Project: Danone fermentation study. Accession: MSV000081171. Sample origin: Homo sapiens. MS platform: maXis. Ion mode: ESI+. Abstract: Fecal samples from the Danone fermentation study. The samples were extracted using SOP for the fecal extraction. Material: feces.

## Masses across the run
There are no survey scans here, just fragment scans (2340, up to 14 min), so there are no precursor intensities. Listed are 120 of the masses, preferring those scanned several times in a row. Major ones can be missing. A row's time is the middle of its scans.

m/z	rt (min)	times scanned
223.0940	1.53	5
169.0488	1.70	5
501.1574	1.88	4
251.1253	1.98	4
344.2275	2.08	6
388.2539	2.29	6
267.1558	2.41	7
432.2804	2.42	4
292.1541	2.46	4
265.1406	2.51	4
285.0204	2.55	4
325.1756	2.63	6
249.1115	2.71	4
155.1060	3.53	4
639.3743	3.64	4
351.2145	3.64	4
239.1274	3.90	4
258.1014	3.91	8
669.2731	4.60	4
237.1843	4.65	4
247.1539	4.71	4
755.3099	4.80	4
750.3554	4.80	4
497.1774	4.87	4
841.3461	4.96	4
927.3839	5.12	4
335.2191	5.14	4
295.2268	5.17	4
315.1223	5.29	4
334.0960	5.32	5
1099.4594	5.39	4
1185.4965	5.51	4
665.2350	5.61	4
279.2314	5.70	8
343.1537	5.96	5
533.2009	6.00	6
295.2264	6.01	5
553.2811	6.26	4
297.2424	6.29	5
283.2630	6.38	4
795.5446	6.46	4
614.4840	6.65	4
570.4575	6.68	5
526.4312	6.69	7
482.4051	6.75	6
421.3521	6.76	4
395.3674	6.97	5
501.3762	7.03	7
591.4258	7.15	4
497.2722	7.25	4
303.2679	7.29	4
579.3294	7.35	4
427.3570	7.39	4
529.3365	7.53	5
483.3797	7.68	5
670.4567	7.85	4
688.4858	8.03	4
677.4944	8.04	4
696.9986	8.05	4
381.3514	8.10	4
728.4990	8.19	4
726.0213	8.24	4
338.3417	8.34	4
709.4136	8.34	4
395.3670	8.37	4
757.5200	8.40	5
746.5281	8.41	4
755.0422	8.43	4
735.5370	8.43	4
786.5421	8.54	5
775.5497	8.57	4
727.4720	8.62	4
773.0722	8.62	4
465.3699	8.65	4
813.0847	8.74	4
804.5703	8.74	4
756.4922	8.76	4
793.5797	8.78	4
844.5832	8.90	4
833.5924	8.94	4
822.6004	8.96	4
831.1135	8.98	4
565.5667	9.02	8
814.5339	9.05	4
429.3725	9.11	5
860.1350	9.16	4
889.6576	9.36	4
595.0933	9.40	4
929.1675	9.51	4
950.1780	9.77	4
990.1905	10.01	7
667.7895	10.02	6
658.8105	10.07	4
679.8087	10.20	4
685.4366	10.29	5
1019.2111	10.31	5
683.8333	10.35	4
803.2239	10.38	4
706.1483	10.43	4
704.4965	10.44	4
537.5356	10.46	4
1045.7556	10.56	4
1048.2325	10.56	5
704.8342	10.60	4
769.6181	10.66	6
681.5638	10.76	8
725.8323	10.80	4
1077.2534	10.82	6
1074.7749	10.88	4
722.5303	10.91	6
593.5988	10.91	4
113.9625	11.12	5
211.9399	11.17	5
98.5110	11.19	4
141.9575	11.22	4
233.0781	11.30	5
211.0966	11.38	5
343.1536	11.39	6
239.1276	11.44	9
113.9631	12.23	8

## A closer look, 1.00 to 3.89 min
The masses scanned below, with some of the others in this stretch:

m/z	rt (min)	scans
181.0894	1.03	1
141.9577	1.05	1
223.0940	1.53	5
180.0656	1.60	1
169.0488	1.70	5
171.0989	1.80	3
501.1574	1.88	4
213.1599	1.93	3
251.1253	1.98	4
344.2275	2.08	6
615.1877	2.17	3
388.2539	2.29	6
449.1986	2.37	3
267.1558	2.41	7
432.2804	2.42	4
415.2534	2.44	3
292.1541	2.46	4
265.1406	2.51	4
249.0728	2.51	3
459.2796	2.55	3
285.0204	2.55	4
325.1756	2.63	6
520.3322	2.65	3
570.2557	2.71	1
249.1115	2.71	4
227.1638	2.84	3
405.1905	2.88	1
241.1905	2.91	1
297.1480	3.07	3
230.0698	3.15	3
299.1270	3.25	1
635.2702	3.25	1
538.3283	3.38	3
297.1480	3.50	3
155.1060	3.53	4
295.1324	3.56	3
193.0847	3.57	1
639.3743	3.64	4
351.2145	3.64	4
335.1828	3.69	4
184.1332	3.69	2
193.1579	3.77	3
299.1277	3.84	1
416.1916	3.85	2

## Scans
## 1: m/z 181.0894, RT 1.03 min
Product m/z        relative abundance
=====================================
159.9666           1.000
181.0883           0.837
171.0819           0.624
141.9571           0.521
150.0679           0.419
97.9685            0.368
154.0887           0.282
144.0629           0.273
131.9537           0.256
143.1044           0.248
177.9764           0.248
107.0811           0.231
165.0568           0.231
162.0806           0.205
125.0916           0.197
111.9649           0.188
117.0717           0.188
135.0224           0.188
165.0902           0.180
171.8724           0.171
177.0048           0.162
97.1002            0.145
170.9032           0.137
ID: Low-mass fragments fit 107.0811 C3H11N2O2+.

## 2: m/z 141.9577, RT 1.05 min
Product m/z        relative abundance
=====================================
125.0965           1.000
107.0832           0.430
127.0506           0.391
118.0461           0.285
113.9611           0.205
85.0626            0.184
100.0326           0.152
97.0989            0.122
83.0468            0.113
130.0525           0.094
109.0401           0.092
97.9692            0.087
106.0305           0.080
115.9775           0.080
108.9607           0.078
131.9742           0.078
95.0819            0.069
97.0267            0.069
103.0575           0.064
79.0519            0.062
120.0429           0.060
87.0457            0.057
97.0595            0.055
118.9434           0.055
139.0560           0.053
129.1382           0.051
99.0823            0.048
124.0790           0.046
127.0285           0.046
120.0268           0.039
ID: No confident match or formula.

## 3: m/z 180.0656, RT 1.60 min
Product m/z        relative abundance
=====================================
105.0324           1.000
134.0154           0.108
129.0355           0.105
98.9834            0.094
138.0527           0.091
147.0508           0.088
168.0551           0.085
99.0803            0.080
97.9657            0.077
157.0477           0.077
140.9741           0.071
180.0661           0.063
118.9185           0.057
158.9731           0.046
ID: Composition C9H10NO3+; not identified further. Confidence 0.93.
Annotated peaks:
  105.0324 C7H5O+ loss of C2H5NO2
  180.0661 C9H10NO3+ (precursor)

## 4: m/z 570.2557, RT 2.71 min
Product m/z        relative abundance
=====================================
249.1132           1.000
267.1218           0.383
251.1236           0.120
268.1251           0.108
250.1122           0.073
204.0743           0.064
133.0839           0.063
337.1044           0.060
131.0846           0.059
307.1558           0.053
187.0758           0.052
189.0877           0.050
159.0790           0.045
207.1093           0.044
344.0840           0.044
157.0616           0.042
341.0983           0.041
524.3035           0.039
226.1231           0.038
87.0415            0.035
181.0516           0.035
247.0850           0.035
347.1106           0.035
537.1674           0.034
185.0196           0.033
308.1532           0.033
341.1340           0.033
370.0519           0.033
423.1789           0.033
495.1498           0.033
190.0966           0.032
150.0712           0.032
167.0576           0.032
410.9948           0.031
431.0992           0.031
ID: Composition C27H40NO12+; not identified further. Confidence 0.99.
Annotated peaks:
  131.0846 C10H11+
  159.0790 C11H11O+
  249.1132 C17H15NO+•
  267.1218 C14H19O5+

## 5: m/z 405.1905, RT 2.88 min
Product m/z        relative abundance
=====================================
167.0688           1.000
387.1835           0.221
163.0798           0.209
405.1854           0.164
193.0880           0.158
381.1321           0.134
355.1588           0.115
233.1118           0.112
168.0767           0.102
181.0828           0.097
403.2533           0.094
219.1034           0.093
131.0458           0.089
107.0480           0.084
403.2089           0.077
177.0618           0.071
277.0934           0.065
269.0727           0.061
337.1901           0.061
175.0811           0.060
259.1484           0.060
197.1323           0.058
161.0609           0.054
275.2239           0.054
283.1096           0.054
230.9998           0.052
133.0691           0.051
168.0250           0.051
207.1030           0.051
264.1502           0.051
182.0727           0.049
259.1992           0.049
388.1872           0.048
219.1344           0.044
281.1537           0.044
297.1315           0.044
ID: Composition C22H29O7+; not identified further. Confidence 0.94.
Annotated peaks:
  107.0480 C7H7O+
  167.0688 C9H11O3+
  168.0767 C9H12O3+•
  197.1323 C15H17+
  259.1484 C20H19+
  281.1537 C19H21O2+
  297.1315 C15H21O6+
  405.1854 C22H29O7+ (precursor)

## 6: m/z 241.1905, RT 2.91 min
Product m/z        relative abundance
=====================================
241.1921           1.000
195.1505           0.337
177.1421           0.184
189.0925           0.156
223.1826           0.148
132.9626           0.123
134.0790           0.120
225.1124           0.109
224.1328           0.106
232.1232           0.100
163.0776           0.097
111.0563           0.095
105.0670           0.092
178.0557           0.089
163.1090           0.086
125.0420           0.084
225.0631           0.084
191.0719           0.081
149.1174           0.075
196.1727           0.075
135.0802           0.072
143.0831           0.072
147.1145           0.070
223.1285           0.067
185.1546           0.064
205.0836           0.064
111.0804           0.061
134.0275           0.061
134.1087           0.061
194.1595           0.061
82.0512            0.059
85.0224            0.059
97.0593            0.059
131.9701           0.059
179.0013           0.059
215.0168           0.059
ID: Low-mass fragments fit 111.0804 C7H11O+.

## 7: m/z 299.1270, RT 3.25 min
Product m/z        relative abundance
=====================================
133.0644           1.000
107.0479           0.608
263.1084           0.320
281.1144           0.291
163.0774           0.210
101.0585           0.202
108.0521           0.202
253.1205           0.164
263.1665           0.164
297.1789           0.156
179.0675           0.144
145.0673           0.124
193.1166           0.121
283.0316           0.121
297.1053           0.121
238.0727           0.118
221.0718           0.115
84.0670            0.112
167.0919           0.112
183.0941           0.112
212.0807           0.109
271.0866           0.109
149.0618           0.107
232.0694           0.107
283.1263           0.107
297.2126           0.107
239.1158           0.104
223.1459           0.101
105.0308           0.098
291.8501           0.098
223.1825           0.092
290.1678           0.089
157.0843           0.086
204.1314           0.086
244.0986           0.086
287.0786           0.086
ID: [M+H]+ of C18H18O4; best candidate, uncertain: Enterolactone, O=C1OCC(Cc2cccc(O)c2)C1Cc1cccc(O)c1.

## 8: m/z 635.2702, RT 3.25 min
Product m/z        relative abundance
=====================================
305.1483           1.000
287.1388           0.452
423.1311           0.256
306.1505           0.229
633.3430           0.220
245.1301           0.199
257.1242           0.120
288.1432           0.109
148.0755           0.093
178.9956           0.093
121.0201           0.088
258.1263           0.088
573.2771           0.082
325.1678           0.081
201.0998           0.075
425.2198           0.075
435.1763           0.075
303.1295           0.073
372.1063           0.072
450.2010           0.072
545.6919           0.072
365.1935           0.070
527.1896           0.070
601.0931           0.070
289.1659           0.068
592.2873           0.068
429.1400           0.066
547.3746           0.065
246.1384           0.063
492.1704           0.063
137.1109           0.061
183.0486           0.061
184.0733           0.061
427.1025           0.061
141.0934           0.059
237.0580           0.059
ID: Best ion formula, uncertain: C33H39N4O9+. A better scan would help confirm this. Confidence 0.65.
Annotated peaks:
  148.0755 C9H10NO+
  183.0486 C5H11O7+
  257.1242 C10H17N4O4+
  258.1263 C19H16N+
  287.1388 C16H19N2O3+
  289.1659 C15H21N4O2+
  303.1295 C11H19N4O6+
  305.1483 C16H21N2O4+
  325.1678 C23H21N2+
  365.1935 C20H29O6+
  372.1063 C19H18NO7+
  423.1311 C23H21NO7+•
  425.2198 C28H29N2O2+
  427.1025 C22H19O9+
  429.1400 C20H21N4O7+
  450.2010 C25H28N3O5+

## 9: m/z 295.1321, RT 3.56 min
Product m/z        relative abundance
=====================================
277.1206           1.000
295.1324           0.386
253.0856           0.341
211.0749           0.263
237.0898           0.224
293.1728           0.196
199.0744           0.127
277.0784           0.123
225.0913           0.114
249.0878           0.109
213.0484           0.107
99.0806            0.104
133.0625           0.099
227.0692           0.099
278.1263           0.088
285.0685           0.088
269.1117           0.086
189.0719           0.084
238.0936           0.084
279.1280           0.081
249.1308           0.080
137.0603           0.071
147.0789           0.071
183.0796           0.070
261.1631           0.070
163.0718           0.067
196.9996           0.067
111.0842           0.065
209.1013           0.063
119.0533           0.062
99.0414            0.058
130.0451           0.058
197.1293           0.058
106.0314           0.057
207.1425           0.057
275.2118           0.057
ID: Composition C19H19O3+; not identified further. Confidence 0.94.
Annotated peaks:
  99.0806 C6H11O+
  147.0789 C10H11O+
  183.0796 C13H11O+
  199.0744 C13H11O2+ loss of C6H8O
  211.0749 C14H11O2+ loss of C5H8O
  225.0913 C15H13O2+ loss of C4H6O
  227.0692 C14H11O3+ loss of C5H8
  237.0898 C16H13O2+ loss of C3H6O
  253.0856 C16H13O3+ loss of C3H6
  277.1206 C19H17O2+ loss of H2O
  295.1324 C19H19O3+ (precursor)

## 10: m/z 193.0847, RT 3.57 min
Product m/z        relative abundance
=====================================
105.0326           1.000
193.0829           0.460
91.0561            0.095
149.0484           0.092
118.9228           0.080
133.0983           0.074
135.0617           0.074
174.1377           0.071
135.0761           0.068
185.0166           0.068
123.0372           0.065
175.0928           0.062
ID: Likely formula C11H12O3 ([M+H]+, ion C11H13O3+). A better scan would help confirm this. Confidence 0.70.
Possible structures for C11H12O3 [M+H]+ (probability):
  Ethyl benzoylacetate, CCOC(=O)CC(=O)c1ccccc1 22%
  none of these 78%
Annotated peaks:
  105.0326 C7H5O+ loss of C4H8O2

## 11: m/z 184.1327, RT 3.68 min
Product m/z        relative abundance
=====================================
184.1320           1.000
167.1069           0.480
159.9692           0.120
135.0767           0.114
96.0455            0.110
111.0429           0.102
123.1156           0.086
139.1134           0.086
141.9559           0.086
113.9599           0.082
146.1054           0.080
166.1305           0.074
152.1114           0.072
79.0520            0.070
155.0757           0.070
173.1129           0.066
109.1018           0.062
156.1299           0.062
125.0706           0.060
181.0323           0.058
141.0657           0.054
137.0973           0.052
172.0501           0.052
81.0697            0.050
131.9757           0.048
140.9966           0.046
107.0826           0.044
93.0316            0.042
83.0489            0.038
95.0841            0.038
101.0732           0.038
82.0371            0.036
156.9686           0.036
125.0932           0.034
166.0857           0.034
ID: Composition C10H18NO2+; not identified further.

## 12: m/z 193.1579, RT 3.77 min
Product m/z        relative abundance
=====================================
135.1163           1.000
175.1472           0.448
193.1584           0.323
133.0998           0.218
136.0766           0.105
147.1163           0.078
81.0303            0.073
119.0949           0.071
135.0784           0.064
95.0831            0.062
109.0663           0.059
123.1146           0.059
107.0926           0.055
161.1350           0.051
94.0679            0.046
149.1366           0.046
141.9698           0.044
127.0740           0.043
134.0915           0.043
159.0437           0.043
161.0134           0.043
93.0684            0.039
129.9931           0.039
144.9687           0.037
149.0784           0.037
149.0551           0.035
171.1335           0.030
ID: Composition C13H21O+; not identified further. Confidence 0.98.
Possible structures for C13H20O [M+H]+ (probability):
  Ionone, CC(=O)C=CC1C(C)=CCCC1(C)C 44%
  1-(3-methyl-6-prop-1-en-2-ylcyclohex-2-en-1-yl)propan-2-one, C=C(C)C1CCC(C)=CC1CC(C)=O 5%
  none of these 51%
Annotated peaks:
  133.0998 C10H13+ loss of C3H8O
  135.1163 C10H15+ loss of C3H6O
  147.1163 C11H15+ loss of C2H6O
  175.1472 C13H19+ loss of H2O
  193.1584 C13H21O+ (precursor)

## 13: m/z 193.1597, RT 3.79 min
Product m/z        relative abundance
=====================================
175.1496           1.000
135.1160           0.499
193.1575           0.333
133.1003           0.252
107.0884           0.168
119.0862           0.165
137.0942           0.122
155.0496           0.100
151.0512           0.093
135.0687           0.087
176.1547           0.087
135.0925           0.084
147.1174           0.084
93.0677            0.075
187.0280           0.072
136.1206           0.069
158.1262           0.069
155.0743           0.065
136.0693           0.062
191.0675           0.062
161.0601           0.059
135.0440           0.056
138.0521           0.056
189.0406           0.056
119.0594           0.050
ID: Composition C13H21O+; not identified further. A better scan would help confirm this.

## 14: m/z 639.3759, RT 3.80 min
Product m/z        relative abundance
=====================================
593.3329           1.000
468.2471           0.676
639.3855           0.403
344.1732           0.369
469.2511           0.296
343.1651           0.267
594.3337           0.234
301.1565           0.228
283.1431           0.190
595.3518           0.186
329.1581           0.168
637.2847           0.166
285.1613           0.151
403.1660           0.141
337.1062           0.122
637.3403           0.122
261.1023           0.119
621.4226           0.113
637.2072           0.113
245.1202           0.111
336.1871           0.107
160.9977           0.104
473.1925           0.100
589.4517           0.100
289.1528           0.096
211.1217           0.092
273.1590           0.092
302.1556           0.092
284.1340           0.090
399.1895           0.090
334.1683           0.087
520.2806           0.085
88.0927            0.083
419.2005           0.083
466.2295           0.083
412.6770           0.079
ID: Likely formula C35H50N4O7 ([M+H]+, ion C35H51N4O7+). A better scan would help confirm this. Confidence 0.72.
Annotated peaks:
  211.1217 C14H15N2+
  245.1202 C18H15N+•
  261.1023 C17H13N2O+
  273.1590 C16H21N2O2+
  283.1431 C17H19N2O2+
  285.1613 C22H21+
  289.1528 C16H21N2O3+
  301.1565 C22H21O+
  343.1651 C19H23N2O4+
  344.1732 C22H22N3O+
  399.1895 C22H27N2O5+
  466.2295 C26H32N3O5+
  468.2471 C26H34N3O5+
  520.2806 C30H38N3O5+
  593.3329 C33H45N4O6+ loss of C2H6O

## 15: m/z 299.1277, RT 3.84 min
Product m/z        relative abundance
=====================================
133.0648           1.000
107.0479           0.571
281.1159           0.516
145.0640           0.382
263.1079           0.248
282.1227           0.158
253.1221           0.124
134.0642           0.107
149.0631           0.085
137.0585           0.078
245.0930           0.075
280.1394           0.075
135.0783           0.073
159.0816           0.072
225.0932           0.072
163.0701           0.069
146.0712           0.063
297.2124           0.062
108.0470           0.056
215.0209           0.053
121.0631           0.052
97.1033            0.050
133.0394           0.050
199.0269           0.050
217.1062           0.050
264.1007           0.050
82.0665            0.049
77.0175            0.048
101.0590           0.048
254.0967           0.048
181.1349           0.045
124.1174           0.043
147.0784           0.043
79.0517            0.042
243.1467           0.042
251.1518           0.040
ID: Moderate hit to Enterolactone, O=C1OCC(Cc2cccc(O)c2)C1Cc1cccc(O)c1; C18H18O4 as [M+H]+. The formula is firmer than the structure.
Annotated peaks:
  107.0479 C7H7O+
  133.0648 C9H9O+
  145.0640 C10H9O+
  253.1221 C17H17O2+ loss of CH2O2
  281.1159 C18H17O3+ loss of H2O
  282.1227 C18H18O3+•

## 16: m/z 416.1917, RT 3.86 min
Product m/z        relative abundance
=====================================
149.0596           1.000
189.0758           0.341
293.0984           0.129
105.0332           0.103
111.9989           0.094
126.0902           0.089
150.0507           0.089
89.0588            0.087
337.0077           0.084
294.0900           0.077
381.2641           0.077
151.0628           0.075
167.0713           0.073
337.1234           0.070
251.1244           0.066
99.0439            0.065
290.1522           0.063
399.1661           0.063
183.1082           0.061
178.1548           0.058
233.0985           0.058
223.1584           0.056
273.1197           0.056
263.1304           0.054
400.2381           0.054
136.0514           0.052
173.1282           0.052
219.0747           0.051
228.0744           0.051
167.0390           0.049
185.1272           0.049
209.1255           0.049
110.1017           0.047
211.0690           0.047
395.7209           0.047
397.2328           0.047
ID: Best ion formula, uncertain: C20H26N5O5+. A better scan would help confirm this. Confidence 0.82.
Annotated peaks:
  99.0439 C5H7O2+
  105.0332 C7H5O+
  126.0902 C7H12NO+
  149.0596 C9H9O2+
  150.0507 C3H8N3O4+
  173.1282 C8H17N2O2+
  183.1082 C4H15N4O4+
  185.1272 C9H17N2O2+
  219.0747 C11H11N2O3+
  273.1197 C10H17N4O5+
  293.0984 C13H15N3O5+•
  399.1661 C20H23N4O5+ loss of NH3

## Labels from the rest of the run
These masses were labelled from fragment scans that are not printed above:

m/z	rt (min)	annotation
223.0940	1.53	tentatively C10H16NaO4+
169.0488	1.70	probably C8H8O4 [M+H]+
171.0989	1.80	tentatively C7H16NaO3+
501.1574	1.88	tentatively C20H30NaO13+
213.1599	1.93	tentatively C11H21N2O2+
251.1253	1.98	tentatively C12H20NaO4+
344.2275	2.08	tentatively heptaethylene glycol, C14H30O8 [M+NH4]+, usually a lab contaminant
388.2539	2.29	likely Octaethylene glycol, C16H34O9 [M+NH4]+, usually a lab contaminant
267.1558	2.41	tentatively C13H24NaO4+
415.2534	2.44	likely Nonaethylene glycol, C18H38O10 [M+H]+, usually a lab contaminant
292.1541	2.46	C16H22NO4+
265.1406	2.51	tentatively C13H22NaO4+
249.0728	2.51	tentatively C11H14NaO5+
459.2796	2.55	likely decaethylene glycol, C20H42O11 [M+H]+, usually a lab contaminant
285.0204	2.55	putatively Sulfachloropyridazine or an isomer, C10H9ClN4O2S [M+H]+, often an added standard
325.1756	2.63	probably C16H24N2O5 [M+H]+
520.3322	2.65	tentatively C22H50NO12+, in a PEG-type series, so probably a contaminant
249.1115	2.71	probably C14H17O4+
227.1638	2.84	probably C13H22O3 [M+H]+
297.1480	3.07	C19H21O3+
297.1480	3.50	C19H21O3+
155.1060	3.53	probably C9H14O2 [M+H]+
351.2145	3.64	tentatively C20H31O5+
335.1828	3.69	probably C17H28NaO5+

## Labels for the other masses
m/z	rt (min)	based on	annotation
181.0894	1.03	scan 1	not assigned
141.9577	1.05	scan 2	not assigned
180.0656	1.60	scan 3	C9H10NO3+
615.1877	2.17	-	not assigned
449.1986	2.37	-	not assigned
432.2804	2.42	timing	probably [M+NH4]+ of the molecule that gives 415.2534 (likely Nonaethylene glycol), usually a lab contaminant
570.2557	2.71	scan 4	C27H40NO12+
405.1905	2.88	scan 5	C22H29O7+
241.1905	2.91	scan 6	not assigned
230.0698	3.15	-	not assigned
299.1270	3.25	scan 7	tentatively Enterolactone, C18H18O4 [M+H]+
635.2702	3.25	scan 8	tentatively C33H39N4O9+
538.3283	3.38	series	likely a PEG-type polymer or detergent, in a series 44.026 Da apart in neutral mass
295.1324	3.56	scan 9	C19H19O3+
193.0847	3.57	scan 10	probably C11H12O3 [M+H]+
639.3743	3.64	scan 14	probably C35H50N4O7 [M+H]+
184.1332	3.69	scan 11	probably C10H18NO2+
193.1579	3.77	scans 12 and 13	C13H21O+
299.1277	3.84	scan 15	tentatively Enterolactone or an isomer, C18H18O4 [M+H]+
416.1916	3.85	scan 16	tentatively C20H26N5O5+

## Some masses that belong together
- At 2.44 min, 2 masses probably come from one molecule, likely Nonaethylene glycol (C18H38O10), usually a lab contaminant: 415.2534 [M+H]+ and 432.2804 [M+NH4]+.